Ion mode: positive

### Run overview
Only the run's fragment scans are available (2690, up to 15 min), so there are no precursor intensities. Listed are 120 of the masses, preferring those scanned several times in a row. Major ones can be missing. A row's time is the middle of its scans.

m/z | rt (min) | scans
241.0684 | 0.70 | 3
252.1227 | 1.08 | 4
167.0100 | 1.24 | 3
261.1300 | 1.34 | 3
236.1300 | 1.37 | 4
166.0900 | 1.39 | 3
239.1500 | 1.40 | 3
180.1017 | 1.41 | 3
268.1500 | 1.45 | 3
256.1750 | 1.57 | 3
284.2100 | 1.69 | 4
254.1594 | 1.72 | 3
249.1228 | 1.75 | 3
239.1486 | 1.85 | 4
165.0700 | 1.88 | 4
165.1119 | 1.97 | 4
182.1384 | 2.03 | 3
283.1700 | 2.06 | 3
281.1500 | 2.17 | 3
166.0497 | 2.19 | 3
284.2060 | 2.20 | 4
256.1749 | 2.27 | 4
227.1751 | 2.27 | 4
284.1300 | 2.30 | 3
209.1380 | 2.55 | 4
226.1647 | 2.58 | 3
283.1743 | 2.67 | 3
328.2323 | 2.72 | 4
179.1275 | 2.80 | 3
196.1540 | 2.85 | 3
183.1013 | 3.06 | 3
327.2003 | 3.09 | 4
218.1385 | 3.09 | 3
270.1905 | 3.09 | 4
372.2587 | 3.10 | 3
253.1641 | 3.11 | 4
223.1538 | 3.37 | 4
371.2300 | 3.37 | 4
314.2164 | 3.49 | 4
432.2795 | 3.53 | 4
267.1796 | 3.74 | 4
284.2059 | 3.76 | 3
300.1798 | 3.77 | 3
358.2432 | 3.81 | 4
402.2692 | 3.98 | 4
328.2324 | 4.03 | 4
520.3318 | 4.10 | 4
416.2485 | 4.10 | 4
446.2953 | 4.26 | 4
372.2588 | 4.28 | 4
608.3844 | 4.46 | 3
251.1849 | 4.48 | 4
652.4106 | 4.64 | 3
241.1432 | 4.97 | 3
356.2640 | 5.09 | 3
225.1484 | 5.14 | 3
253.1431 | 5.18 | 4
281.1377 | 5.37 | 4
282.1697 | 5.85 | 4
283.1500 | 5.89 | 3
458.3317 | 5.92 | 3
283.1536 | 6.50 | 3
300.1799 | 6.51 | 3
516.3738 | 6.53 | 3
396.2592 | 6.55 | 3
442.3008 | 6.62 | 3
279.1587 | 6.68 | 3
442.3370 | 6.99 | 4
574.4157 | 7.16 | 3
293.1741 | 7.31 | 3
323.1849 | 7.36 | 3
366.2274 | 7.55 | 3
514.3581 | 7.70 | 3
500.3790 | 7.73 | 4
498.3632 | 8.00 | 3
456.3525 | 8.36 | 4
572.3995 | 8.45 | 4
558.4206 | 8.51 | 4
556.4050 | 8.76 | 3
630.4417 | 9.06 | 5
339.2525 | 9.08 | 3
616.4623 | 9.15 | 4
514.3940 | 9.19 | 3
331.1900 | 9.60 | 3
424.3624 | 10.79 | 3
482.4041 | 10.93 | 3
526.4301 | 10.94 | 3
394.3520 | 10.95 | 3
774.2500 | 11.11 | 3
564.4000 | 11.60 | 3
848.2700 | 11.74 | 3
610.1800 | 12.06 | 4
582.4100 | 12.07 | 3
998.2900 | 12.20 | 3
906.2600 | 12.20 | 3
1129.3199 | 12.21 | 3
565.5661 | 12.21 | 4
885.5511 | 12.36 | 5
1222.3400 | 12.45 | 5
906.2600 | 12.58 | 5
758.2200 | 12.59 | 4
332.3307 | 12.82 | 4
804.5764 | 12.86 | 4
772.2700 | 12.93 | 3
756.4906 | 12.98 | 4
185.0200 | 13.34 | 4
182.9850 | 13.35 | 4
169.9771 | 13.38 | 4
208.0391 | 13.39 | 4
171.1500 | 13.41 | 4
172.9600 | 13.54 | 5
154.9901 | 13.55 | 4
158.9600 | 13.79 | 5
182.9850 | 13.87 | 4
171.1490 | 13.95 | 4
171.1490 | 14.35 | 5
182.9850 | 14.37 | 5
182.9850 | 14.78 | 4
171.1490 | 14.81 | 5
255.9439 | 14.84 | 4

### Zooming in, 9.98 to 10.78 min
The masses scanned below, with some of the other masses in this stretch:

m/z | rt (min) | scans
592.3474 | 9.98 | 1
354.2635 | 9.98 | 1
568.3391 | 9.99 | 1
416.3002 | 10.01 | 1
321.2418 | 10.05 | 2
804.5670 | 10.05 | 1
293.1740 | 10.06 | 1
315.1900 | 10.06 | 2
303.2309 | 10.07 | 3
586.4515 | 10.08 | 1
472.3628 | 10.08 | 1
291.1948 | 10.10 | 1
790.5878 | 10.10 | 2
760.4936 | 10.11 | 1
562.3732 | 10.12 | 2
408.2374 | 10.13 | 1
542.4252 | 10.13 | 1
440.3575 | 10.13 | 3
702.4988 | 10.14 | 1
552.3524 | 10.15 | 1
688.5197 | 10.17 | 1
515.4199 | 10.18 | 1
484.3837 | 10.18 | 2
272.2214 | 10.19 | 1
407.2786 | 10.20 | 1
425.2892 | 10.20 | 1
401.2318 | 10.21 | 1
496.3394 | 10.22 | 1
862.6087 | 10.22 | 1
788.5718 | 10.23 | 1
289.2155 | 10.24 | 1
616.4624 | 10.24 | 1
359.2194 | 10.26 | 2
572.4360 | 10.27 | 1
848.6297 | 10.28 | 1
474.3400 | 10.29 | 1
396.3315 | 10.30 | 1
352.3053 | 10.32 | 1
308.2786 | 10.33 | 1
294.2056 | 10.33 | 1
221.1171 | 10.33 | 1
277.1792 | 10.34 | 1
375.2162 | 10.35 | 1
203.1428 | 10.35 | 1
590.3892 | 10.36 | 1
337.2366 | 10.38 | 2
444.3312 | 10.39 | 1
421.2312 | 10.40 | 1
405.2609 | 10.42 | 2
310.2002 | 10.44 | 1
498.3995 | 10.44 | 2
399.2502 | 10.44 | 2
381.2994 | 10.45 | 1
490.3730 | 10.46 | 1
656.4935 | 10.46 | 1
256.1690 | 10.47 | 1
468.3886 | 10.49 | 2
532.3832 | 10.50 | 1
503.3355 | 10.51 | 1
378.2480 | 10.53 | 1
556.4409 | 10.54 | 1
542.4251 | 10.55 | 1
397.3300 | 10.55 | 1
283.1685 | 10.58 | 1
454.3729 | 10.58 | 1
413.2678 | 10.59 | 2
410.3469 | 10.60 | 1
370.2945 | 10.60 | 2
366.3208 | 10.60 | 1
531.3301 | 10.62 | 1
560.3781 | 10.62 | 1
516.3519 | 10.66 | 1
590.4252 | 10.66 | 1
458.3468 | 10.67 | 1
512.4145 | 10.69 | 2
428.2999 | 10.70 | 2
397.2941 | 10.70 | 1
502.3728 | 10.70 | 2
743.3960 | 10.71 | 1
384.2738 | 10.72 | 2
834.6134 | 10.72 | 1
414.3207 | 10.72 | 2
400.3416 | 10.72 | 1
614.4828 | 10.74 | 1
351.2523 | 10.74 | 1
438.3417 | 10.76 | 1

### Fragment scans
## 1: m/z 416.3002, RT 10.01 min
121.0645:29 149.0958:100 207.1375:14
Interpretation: Tentative composition C22H42NO6+.
Assigned peaks:
  121.0645 C8H9O+
  149.0958 C10H13O+
  207.1375 C13H19O2+

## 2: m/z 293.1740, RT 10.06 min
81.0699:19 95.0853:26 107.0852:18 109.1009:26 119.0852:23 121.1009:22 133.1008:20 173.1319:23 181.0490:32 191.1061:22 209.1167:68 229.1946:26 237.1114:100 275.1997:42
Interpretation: The ion is C17H25O4+.
Assigned peaks:
  81.0699 C6H9+
  95.0853 C7H11+
  107.0852 C8H11+
  109.1009 C8H13+
  119.0852 C9H11+
  173.1319 C13H17+
  181.0490 C9H9O4+
  191.1061 C12H15O2+
  209.1167 C12H17O3+ loss of C5H8O
  237.1114 C13H17O4+ loss of C4H8

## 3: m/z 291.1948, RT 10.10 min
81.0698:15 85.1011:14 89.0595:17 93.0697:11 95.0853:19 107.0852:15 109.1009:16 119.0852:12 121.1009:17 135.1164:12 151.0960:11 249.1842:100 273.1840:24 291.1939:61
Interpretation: The ion is C18H27O3+.
Assigned peaks:
  81.0698 C6H9+
  85.1011 C6H13+
  93.0697 C7H9+
  95.0853 C7H11+
  107.0852 C8H11+
  109.1009 C8H13+
  119.0852 C9H11+
  135.1164 C10H15+
  249.1842 C16H25O2+ loss of C2H2O
  273.1840 C18H25O2+ loss of H2O
  291.1939 precursor

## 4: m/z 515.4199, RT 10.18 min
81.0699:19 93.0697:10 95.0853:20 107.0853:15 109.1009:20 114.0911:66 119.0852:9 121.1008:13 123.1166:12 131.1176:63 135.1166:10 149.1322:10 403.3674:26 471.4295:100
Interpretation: Likely formula C32H54N2O3 ([M+H]+, ion C32H55N2O3+). Likely class: Prenol lipids.
Assigned peaks:
  81.0699 C6H9+
  93.0697 C7H9+
  95.0853 C7H11+
  107.0853 C8H11+
  109.1009 C8H13+
  114.0911 C6H12NO+
  119.0852 C9H11+
  123.1166 C9H15+
  131.1176 C6H15N2O+
  135.1166 C10H15+
  149.1322 C11H17+
  403.3674 C26H47N2O+
  471.4295 C31H55N2O+ loss of CO2

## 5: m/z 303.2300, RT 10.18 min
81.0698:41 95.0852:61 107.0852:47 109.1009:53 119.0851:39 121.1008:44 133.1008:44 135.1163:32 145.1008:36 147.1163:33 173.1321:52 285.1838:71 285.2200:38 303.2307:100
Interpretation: Tentative composition C20H31O2+. A better scan would help confirm this.
Assigned peaks:
  81.0698 C6H9+
  95.0852 C7H11+
  107.0852 C8H11+
  109.1009 C8H13+
  119.0851 C9H11+
  135.1163 C10H15+
  147.1163 C11H15+
  173.1321 C13H17+
  285.2200 C20H29O+ loss of H2O
  303.2307 precursor

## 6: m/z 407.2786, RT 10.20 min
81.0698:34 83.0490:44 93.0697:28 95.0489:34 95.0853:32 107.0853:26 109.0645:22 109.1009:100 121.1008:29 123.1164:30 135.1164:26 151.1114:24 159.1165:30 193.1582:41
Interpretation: The ion is C24H39O5+.
Assigned peaks:
  81.0698 C6H9+
  83.0490 C5H7O+
  93.0697 C7H9+
  95.0489 C6H7O+
  95.0853 C7H11+
  107.0853 C8H11+
  109.0645 C7H9O+
  109.1009 C8H13+
  123.1164 C9H15+
  135.1164 C10H15+
  151.1114 C10H15O+
  193.1582 C13H21O+

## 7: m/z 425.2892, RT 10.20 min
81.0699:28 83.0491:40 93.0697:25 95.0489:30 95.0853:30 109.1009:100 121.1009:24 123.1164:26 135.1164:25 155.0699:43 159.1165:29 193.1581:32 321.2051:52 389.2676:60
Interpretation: The ion is C24H41O6+.
Assigned peaks:
  81.0699 C6H9+
  83.0491 C5H7O+
  93.0697 C7H9+
  95.0489 C6H7O+
  95.0853 C7H11+
  109.1009 C8H13+
  123.1164 C9H15+
  135.1164 C10H15+
  155.0699 C8H11O3+
  193.1581 C13H21O+
  321.2051 C19H29O4+
  389.2676 C24H37O4+ loss of 2 H2O

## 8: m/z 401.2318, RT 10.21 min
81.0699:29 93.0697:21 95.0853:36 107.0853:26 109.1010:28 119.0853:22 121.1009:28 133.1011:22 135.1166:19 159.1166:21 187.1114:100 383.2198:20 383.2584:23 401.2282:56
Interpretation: The ion is C24H33O5+.
Assigned peaks:
  81.0699 C6H9+
  93.0697 C7H9+
  95.0853 C7H11+
  107.0853 C8H11+
  109.1010 C8H13+
  119.0853 C9H11+
  135.1166 C10H15+
  187.1114 C13H15O+
  383.2198 C24H31O4+ loss of H2O
  401.2282 precursor

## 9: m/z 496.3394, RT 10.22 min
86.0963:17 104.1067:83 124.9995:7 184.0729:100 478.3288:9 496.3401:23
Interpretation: LPC 16:0, C24H50NO7P, [M+H]+; lysophosphatidylcholine by its class-specific fragments. Branching and the place of the chain on the backbone are not determined.
Assigned peaks:
  86.0963 C5H12N+
  104.1067 C5H14NO+
  124.9995 C2H6O4P+
  184.0729 C5H15NO4P+
  478.3288 C24H49NO6P+ loss of H2O
  496.3401 precursor

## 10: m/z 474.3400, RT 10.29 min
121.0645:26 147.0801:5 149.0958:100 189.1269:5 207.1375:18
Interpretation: Fragments with one fitting formula: 149.0958 C10H13O+, 121.0645 C8H9O+. Candidate ion formulas, none certain: C29H48NO2S+ 0.11.

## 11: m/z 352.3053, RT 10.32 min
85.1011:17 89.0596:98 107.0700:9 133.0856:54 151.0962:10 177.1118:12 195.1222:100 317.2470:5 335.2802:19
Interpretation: Likely formula C18H38O5 ([M+NH4]+, ion C18H42NO5+).
Possible structures for C18H38O5 [M+NH4]+ (probability):
  0.37 2-[2-[2-(2-decoxyethoxy)ethoxy]ethoxy]ethanol, CCCCCCCCCCOCCOCCOCCOCCO
  0.05 2-[2-[2-[2-(8-methylnonoxy)ethoxy]ethoxy]ethoxy]ethanol, CC(C)CCCCCCCOCCOCCOCCOCCO
  0.58 not listed
Assigned peaks:
  85.1011 C6H13+
  107.0700 C4H11O3+
  151.0962 C6H15O4+
  195.1222 C8H19O5+

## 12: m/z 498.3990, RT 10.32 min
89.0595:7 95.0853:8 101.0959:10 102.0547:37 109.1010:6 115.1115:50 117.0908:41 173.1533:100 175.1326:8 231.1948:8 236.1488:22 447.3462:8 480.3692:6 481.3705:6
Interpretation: The ion is C25H56NO8+. Likely class: Organooxygen compounds.
Assigned peaks:
  89.0595 C4H9O2+
  95.0853 C7H11+
  101.0959 C6H13O+
  109.1010 C8H13+
  115.1115 C7H15O+
  117.0908 C6H13O2+
  173.1533 C10H21O2+
  175.1326 C9H19O3+
  231.1948 C13H27O3+
  236.1488 C10H22NO5+

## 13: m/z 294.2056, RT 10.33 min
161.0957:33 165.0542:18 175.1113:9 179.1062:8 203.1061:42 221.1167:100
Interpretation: The ion is C17H28NO3+. Likely class: Benzene and substituted derivatives.
Assigned peaks:
  161.0957 C11H13O+
  165.0542 C9H9O3+
  175.1113 C12H15O+
  179.1062 C11H15O2+
  221.1167 C13H17O3+ loss of C4H11N

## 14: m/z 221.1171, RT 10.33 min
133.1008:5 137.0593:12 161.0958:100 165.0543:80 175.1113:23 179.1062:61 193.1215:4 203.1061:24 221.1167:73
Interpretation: The ion is C13H17O3+.
Assigned peaks:
  137.0593 C8H9O2+ loss of C5H8O
  161.0958 C11H13O+ loss of C2H4O2
  165.0543 C9H9O3+ loss of C4H8
  175.1113 C12H15O+ loss of CH2O2
  179.1062 C11H15O2+ loss of C2H2O
  193.1215 C12H17O2+ loss of CO
  203.1061 C13H15O2+ loss of H2O
  221.1167 precursor

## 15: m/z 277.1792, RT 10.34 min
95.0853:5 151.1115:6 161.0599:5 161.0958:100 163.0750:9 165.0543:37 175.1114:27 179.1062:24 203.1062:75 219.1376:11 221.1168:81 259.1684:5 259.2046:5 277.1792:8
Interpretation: The ion is C17H25O3+.
Assigned peaks:
  95.0853 C7H11+
  151.1115 C10H15O+
  161.0599 C10H9O2+
  161.0958 C11H13O+
  163.0750 C10H11O2+
  165.0543 C9H9O3+
  175.1114 C12H15O+
  179.1062 C11H15O2+ loss of C6H10O
  203.1062 C13H15O2+ loss of C4H10O
  219.1376 C14H19O2+ loss of C3H6O
  221.1168 C13H17O3+ loss of C4H8
  259.1684 C17H23O2+ loss of H2O
  277.1792 precursor

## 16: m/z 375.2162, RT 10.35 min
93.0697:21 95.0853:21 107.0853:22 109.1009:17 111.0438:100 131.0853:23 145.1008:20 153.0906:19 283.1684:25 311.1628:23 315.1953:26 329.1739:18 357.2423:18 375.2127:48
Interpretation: The ion is C22H31O5+.
Assigned peaks:
  93.0697 C7H9+
  95.0853 C7H11+
  107.0853 C8H11+
  109.1009 C8H13+
  111.0438 C6H7O2+
  131.0853 C10H11+
  153.0906 C9H13O2+
  283.1684 C19H23O2+ loss of C3H8O3
  311.1628 C20H23O3+
  315.1953 C20H27O3+ loss of C2H4O2
  329.1739 C20H25O4+ loss of C2H6O
  375.2127 precursor

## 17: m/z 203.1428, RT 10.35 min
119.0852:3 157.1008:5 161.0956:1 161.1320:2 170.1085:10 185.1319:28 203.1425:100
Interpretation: The ion is C14H19O+.
Assigned peaks:
  119.0852 C9H11+ loss of C5H8O
  157.1008 C12H13+ loss of C2H6O
  161.0956 C11H13O+ loss of C3H6
  161.1320 C12H17+ loss of C2H2O
  170.1085 C13H14+•
  185.1319 C14H17+ loss of H2O
  203.1425 precursor

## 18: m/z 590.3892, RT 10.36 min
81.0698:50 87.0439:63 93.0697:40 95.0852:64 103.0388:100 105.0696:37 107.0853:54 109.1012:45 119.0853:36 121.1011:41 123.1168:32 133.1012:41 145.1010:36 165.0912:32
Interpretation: Likely formula C30H52O10 ([M+NH4]+, ion C30H56NO10+).
Assigned peaks:
  81.0698 C6H9+
  87.0439 C4H7O2+
  93.0697 C7H9+
  95.0852 C7H11+
  103.0388 C4H7O3+
  105.0696 C8H9+
  107.0853 C8H11+
  109.1012 C8H13+
  119.0853 C9H11+
  123.1168 C9H15+
  165.0912 C10H13O2+

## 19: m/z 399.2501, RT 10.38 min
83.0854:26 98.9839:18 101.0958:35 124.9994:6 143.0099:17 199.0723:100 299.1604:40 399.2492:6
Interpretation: Level 2: Tri(butoxyethyl)phosphate | C18H39O7P | [M+H]+ | CCCCOCCOP(=O)(OCCOCCCC)OCCOCCCC Stereochemistry is not determined.
Assigned peaks:
  83.0854 C6H11+
  98.9839 H4O4P+
  101.0958 C6H13O+
  124.9994 C2H6O4P+
  143.0099 C2H8O5P+
  199.0723 C6H16O5P+
  299.1604 C12H28O6P+
  399.2492 precursor

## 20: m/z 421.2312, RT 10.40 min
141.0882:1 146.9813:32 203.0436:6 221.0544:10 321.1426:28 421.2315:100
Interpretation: Elutes with scan 19, and the two masses fit one molecule, C18H39O7P, as [M+H]+ there and [M+Na]+ here. The ion is then C18H39NaO7P+.
Possible structures for C18H39O7P [M+Na]+ (probability):
  0.17 Tri(butoxyethyl)phosphate, CCCCOCCOP(=O)(OCCOCCCC)OCCOCCCC
  0.83 not listed
Assigned peaks:
  141.0882 C6H14NaO2+
  146.9813 C2H5NaO4P+
  203.0436 C6H13NaO4P+
  221.0544 C6H15NaO5P+
  321.1426 C12H27NaO6P+
  421.2315 precursor

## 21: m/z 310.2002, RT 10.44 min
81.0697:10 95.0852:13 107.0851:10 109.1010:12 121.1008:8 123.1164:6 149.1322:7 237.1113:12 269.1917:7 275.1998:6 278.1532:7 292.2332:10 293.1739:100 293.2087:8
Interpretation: Likely formula C17H24O4 ([M+NH4]+, ion C17H28NO4+).
Assigned peaks:
  81.0697 C6H9+
  95.0852 C7H11+
  107.0851 C8H11+
  109.1010 C8H13+
  123.1164 C9H15+
  149.1322 C11H17+
  237.1113 C13H17O4+ loss of C4H11N
  293.1739 C17H25O4+ loss of NH3

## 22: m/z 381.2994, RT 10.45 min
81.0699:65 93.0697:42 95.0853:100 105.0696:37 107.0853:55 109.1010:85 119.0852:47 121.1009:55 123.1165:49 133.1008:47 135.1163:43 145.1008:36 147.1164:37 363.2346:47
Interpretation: Likely formula C23H40O4 ([M+H]+, ion C23H41O4+).
Assigned peaks:
  81.0699 C6H9+
  93.0697 C7H9+
  95.0853 C7H11+
  105.0696 C8H9+
  107.0853 C8H11+
  109.1010 C8H13+
  119.0852 C9H11+
  123.1165 C9H15+
  135.1163 C10H15+
  147.1164 C11H15+

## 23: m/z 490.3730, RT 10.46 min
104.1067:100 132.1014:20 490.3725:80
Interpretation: Likely LDGCC 16:0, CCCCCCCCCCCCCCCC(=O)OCC(O)COC(OCC[N+](C)(C)C)C(=O)[O-] or a close isomer (C26H51NO7, [M+H]+).
Assigned peaks:
  104.1067 C5H14NO+
  132.1014 C6H14NO2+
  490.3725 precursor

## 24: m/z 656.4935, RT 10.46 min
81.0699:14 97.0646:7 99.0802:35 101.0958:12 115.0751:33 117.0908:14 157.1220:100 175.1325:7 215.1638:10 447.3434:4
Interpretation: Likely formula C33H66O11 ([M+NH4]+, ion C33H70NO11+). Likely class: Organooxygen compounds.
Possible structures for C33H66O11 [M+NH4]+ (probability):
  0.15 C=CCOCC(C)OCC(C)OCC(C)OCC(C)OCC(C)OCC(C)OCC(C)OCC(C)OCC(C)OCC(C)O (in silico)
  0.05 C=CCOC(C)COC(C)COC(C)COC(C)COC(C)COC(C)COC(C)COC(C)COC(C)COC(C)CO (in silico)
  0.80 not listed
Assigned peaks:
  81.0699 C6H9+
  97.0646 C6H9O+
  99.0802 C6H11O+
  101.0958 C6H13O+
  115.0751 C6H11O2+
  117.0908 C6H13O2+
  157.1220 C9H17O2+
  175.1325 C9H19O3+
  215.1638 C12H23O3+

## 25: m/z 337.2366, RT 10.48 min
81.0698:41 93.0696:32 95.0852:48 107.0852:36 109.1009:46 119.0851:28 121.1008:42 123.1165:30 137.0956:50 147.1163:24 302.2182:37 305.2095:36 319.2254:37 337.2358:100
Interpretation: The ion is C20H33O4+.
Assigned peaks:
  81.0698 C6H9+
  93.0696 C7H9+
  95.0852 C7H11+
  107.0852 C8H11+
  109.1009 C8H13+
  119.0851 C9H11+
  123.1165 C9H15+
  137.0956 C9H13O+
  147.1163 C11H15+
  305.2095 C19H29O3+ loss of CH4O
  319.2254 C20H31O3+ loss of H2O
  337.2358 precursor

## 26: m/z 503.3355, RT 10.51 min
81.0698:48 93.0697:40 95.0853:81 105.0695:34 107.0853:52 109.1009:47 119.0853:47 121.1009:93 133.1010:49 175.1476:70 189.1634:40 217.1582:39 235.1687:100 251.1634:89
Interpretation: The ion is C30H47O6+.
Assigned peaks:
  81.0698 C6H9+
  93.0697 C7H9+
  95.0853 C7H11+
  105.0695 C8H9+
  107.0853 C8H11+
  109.1009 C8H13+
  119.0853 C9H11+
  175.1476 C13H19+
  189.1634 C14H21+
  217.1582 C15H21O+
  235.1687 C15H23O2+
  251.1634 C15H23O3+

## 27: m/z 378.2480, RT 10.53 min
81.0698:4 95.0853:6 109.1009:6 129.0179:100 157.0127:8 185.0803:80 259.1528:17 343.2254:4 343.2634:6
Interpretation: [M+NH4]+ of C18H32O7, probably Tributyl citrate, CCCCOC(=O)CC(O)(CC(=O)OCCCC)C(=O)OCCCC.
Possible structures for C18H32O7 [M+NH4]+ (probability):
  0.74 Tributyl citrate, CCCCOC(=O)CC(O)(CC(=O)OCCCC)C(=O)OCCCC
  0.04 tris(2-methylpropyl) 2-hydroxypropane-1,2,3-tricarboxylate, CC(C)COC(=O)CC(O)(CC(=O)OCC(C)C)C(=O)OCC(C)C
  0.22 not listed
Assigned peaks:
  81.0698 C6H9+
  95.0853 C7H11+
  109.1009 C8H13+
  129.0179 C5H5O4+
  157.0127 C6H5O5+
  185.0803 C9H13O4+
  259.1528 C13H23O5+

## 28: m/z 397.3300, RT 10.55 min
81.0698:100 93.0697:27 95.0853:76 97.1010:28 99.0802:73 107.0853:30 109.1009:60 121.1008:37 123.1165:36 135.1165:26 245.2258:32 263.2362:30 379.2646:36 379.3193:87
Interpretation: Probably MG 21:2, C24H44O4, as [M+H]+.
Assigned peaks:
  81.0698 C6H9+
  93.0697 C7H9+
  95.0853 C7H11+
  97.1010 C7H13+
  99.0802 C6H11O+
  107.0853 C8H11+
  109.1009 C8H13+
  123.1165 C9H15+
  135.1165 C10H15+
  263.2362 C18H31O+
  379.3193 C24H43O3+ loss of H2O

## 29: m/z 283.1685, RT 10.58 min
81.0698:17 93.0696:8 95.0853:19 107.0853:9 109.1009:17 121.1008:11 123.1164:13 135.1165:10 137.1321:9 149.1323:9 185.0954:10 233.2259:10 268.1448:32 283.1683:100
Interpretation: The ion is C19H23O2+.
Assigned peaks:
  81.0698 C6H9+
  93.0696 C7H9+
  95.0853 C7H11+
  107.0853 C8H11+
  109.1009 C8H13+
  123.1164 C9H15+
  135.1165 C10H15+
  137.1321 C10H17+
  149.1323 C11H17+
  185.0954 C13H13O+ loss of C6H10O
  268.1448 C18H20O2+•
  283.1683 precursor

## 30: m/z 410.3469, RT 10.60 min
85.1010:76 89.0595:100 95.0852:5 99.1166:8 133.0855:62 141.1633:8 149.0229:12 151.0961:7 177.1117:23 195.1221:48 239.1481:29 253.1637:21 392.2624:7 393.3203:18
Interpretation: Likely formula C21H44O6 ([M+NH4]+, ion C21H48NO6+). Likely class: Organooxygen compounds.
Possible structures for C21H44O6 [M+NH4]+ (probability):
  0.11 2-[2-[2-[2-(2-undecoxyethoxy)ethoxy]ethoxy]ethoxy]ethanol, CCCCCCCCCCCOCCOCCOCCOCCOCCO
  0.06 CCCCCCCCCCOCC(C)OCCOCCOCCOCCO (in silico)
  0.05 CCCCCCCCCCOCCCOCCOCCOCCOCCO (in silico)
  0.78 not listed
Assigned peaks:
  85.1010 C6H13+
  95.0852 C7H11+
  99.1166 C7H15+
  141.1633 C10H21+
  151.0961 C6H15O4+
  195.1221 C8H19O5+
  239.1481 C10H23O6+
  253.1637 C11H25O6+
  393.3203 C21H45O6+ loss of NH3

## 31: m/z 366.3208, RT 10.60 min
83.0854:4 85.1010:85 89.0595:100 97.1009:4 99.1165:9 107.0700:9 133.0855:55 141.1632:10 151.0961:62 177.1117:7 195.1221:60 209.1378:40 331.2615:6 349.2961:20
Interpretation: Likely formula C19H40O5 ([M+NH4]+, ion C19H44NO5+). Likely class: Organooxygen compounds.
Possible structures for C19H40O5 [M+NH4]+ (probability):
  0.49 2-[2-[2-(2-undecoxyethoxy)ethoxy]ethoxy]ethanol, CCCCCCCCCCCOCCOCCOCCOCCO
  0.51 not listed
Assigned peaks:
  83.0854 C6H11+
  85.1010 C6H13+
  97.1009 C7H13+
  99.1165 C7H15+
  107.0700 C4H11O3+
  141.1632 C10H21+
  151.0961 C6H15O4+
  195.1221 C8H19O5+
  209.1378 C9H21O5+

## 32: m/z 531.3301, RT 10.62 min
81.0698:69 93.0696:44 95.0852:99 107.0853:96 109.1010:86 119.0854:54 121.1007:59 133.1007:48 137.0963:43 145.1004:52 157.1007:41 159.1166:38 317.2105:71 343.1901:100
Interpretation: The ion is C31H47O7+.
Assigned peaks:
  81.0698 C6H9+
  93.0696 C7H9+
  95.0852 C7H11+
  107.0853 C8H11+
  109.1010 C8H13+
  119.0854 C9H11+
  137.0963 C9H13O+
  157.1007 C12H13+
  317.2105 C20H29O3+
  343.1901 C21H27O4+

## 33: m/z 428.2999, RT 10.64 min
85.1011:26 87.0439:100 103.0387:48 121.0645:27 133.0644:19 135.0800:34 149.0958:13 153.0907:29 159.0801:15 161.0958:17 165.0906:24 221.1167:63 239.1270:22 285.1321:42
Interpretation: The ion is C23H42NO6+.
Assigned peaks:
  85.1011 C6H13+
  87.0439 C4H7O2+
  103.0387 C4H7O3+
  121.0645 C8H9O+
  133.0644 C9H9O+
  135.0800 C9H11O+
  149.0958 C10H13O+
  153.0907 C9H13O2+
  159.0801 C11H11O+
  161.0958 C11H13O+
  165.0906 C10H13O2+
  221.1167 C13H17O3+
  239.1270 C13H19O4+
  285.1321 C14H21O6+

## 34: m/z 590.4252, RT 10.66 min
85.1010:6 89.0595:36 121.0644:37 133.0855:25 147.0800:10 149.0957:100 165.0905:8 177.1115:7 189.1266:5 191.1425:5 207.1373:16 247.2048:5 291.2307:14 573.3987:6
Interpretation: Likely formula C31H56O9 ([M+NH4]+, ion C31H60NO9+).
Possible structures for C31H56O9 [M+NH4]+ (probability):
  0.27 CCCCCCCCCc1ccc(OCCOCCOCCOCCOCCOCCOCCOCCO)cc1
  0.05 CCCCCCCCCc1ccccc1OCCOCCOCCOCCOCCOCCOCCOCCO
  0.04 CCCCCCC(C)(C)c1ccc(OCCOCCOCCOCCOCCOCCOCCOCCO)cc1
  0.64 not listed
Assigned peaks:
  85.1010 C6H13+
  121.0644 C8H9O+
  147.0800 C10H11O+
  149.0957 C10H13O+
  165.0905 C10H13O2+
  189.1266 C13H17O+
  191.1425 C13H19O+
  207.1373 C13H19O2+
  247.2048 C17H27O+
  291.2307 C19H31O2+
  573.3987 C31H57O9+ loss of NH3

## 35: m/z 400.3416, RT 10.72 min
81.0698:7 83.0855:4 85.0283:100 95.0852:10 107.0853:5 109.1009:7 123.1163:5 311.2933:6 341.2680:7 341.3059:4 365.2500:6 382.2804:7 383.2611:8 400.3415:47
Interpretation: acylcarnitine; CAR 16:0; C23H45NO4; [M+H]+.
Assigned peaks:
  81.0698 C6H9+
  83.0855 C6H11+
  85.0283 C4H5O2+
  95.0852 C7H11+
  107.0853 C8H11+
  109.1009 C8H13+
  123.1163 C9H15+
  311.2933 C20H39O2+ loss of C3H7NO2
  341.2680 C20H37O4+ loss of C3H9N
  400.3415 precursor

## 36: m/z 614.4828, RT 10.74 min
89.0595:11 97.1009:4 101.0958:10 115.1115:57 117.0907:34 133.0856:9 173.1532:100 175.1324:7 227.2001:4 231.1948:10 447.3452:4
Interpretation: Likely formula C31H64O10 ([M+NH4]+, ion C31H68NO10+). Likely class: Organooxygen compounds.
Possible structures for C31H64O10 [M+NH4]+ (probability):
  0.43 CCCCOCC(C)OCC(C)OCC(C)OCC(C)OCC(C)OCC(C)OCC(C)OCC(C)OCC(C)O
  0.14 CCCCOC(C)COC(C)COC(C)COC(C)COC(C)COC(C)COC(C)COC(C)COC(C)CO
  0.43 not listed
Assigned peaks:
  89.0595 C4H9O2+
  97.1009 C7H13+
  101.0958 C6H13O+
  115.1115 C7H15O+
  117.0907 C6H13O2+
  173.1532 C10H21O2+
  175.1324 C9H19O3+
  227.2001 C14H27O2+
  231.1948 C13H27O3+

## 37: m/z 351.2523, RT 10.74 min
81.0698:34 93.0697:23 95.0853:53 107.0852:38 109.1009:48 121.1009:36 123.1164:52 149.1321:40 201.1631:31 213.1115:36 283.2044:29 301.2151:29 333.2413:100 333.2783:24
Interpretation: Likely formula C21H34O4 ([M+H]+, ion C21H35O4+). Likely class: Prenol lipids.
Assigned peaks:
  81.0698 C6H9+
  93.0697 C7H9+
  95.0853 C7H11+
  107.0852 C8H11+
  109.1009 C8H13+
  123.1164 C9H15+
  149.1321 C11H17+
  201.1631 C15H21+
  213.1115 C11H17O4+
  283.2044 C20H27O+
  301.2151 C20H29O2+
  333.2413 C21H33O3+ loss of H2O

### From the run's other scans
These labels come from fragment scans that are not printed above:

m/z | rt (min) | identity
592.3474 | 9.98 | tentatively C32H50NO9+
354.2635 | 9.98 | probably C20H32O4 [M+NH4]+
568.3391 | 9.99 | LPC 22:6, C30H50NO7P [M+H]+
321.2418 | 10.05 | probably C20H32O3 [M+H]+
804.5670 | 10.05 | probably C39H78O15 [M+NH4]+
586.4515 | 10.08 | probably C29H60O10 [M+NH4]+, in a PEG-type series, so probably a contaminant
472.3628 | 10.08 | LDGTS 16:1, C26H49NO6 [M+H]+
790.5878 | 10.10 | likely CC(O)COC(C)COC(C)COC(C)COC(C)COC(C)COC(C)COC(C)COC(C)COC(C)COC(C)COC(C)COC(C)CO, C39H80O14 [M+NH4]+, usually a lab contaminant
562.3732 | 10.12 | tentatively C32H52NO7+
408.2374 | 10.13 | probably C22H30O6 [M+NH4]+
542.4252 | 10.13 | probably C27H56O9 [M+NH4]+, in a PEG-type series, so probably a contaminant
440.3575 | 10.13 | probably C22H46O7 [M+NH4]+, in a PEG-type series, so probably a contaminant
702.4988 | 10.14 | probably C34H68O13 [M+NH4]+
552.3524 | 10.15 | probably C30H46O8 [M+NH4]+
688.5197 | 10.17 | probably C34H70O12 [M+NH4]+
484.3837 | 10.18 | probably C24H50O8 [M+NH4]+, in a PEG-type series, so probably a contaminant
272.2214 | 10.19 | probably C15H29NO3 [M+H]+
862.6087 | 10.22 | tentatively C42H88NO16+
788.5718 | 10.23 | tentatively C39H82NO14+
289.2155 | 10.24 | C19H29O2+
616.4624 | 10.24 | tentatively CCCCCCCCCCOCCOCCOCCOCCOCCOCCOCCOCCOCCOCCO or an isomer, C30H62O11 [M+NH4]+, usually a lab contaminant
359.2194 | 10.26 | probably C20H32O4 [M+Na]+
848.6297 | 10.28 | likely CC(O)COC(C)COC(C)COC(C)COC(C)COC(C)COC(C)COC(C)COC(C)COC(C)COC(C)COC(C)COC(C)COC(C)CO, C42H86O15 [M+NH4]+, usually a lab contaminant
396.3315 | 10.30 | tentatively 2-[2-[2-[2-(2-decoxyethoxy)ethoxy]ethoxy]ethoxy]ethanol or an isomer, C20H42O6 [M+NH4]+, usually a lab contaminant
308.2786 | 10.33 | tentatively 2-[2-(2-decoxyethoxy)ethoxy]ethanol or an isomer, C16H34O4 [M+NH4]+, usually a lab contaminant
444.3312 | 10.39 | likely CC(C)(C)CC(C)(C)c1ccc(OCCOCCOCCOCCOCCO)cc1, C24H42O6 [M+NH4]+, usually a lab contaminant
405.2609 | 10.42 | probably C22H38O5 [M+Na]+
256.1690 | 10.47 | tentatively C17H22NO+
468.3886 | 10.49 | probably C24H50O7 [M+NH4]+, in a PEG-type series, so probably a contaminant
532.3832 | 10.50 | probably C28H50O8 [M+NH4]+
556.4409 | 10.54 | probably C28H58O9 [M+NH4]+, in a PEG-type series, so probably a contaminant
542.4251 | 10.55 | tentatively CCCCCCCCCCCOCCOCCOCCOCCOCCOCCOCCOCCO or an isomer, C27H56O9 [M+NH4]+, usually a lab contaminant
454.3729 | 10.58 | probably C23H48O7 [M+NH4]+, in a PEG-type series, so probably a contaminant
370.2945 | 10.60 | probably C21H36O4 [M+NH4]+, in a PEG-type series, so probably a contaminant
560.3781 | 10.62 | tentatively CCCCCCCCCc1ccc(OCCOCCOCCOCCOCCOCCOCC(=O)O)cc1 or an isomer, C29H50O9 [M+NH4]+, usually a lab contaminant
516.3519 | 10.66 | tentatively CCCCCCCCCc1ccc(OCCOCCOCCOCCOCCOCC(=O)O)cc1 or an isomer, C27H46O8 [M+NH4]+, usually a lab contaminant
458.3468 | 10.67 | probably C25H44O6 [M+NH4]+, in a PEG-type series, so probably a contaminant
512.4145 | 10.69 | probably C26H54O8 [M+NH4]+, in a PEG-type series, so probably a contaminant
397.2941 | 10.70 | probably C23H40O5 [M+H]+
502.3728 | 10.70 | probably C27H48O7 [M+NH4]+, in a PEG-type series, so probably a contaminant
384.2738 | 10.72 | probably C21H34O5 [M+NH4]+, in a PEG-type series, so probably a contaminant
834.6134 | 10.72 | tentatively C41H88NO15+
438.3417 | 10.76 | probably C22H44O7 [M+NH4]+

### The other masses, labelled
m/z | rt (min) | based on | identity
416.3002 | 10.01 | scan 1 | tentatively C22H42NO6+
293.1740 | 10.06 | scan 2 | C17H25O4+
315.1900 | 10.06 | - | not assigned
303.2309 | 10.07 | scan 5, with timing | probably [M+H-H2O]+ of the molecule that gives 321.2418 (C20H32O3)
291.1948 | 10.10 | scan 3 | C18H27O3+
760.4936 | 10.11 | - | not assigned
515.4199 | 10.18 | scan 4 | probably C32H54N2O3 [M+H]+
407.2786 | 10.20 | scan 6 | C24H39O5+
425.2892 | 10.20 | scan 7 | C24H41O6+
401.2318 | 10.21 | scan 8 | C24H33O5+
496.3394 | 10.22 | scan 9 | LPC 16:0, C24H50NO7P [M+H]+
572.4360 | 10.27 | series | probably an ethoxylated polymer, in a series with steps of C2H4O
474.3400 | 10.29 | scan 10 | not assigned
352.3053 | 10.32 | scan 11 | probably C18H38O5 [M+NH4]+, in a PEG-type series, so probably a contaminant
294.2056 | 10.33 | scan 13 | C17H28NO3+
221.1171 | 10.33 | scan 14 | C13H17O3+
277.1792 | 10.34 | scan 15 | C17H25O3+
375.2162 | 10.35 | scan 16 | C22H31O5+
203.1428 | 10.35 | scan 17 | C14H19O+
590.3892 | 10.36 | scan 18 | probably C30H52O10 [M+NH4]+
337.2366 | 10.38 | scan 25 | C20H33O4+
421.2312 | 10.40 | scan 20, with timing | probably [M+Na]+ of the molecule that gives 399.2502 (putatively Tri(butoxyethyl)phosphate), usually a lab contaminant
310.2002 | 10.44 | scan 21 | probably C17H24O4 [M+NH4]+
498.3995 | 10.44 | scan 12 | C25H56NO8+, in a PEG-type series, so probably a contaminant
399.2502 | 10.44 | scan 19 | putatively Tri(butoxyethyl)phosphate, C18H39O7P [M+H]+, usually a lab contaminant
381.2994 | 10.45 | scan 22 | probably C23H40O4 [M+H]+
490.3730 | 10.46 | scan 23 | likely LDGCC 16:0 or an isomer, C26H51NO7 [M+H]+
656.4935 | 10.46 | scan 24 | probably C33H66O11 [M+NH4]+
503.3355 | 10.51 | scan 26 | C30H47O6+
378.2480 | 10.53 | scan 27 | likely Tributyl citrate, C18H32O7 [M+NH4]+, usually a lab contaminant
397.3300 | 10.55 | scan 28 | likely MG 21:2, C24H44O4 [M+H]+
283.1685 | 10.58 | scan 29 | C19H23O2+
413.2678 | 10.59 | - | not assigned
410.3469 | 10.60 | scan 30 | probably C21H44O6 [M+NH4]+, in a PEG-type series, so probably a contaminant
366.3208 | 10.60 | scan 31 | probably C19H40O5 [M+NH4]+, in a PEG-type series, so probably a contaminant
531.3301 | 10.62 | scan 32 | C31H47O7+
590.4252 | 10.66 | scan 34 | probably C31H56O9 [M+NH4]+, in a PEG-type series, so probably a contaminant
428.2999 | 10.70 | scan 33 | C23H42NO6+, in a PEG-type series, so probably a contaminant
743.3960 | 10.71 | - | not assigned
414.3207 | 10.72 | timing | probably [M+NH4]+ of the molecule that gives 397.2941 (C23H40O5)
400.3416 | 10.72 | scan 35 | CAR 16:0, C23H45NO4 [M+H]+
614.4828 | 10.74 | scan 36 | probably C31H64O10 [M+NH4]+, in a PEG-type series, so probably a contaminant
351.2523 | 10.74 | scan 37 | probably C21H34O4 [M+H]+

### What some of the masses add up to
- At 10.05 min, 2 masses probably come from one molecule, C20H32O3: 321.2418 [M+H]+ and 303.2309 [M+H-H2O]+.
- At 10.44 min, 2 masses probably come from one molecule, putatively Tri(butoxyethyl)phosphate (C18H39O7P), usually a lab contaminant: 399.2502 [M+H]+ and 421.2312 [M+Na]+.
- At 10.70 min, 2 masses probably come from one molecule, C23H40O5: 397.2941 [M+H]+ and 414.3207 [M+NH4]+.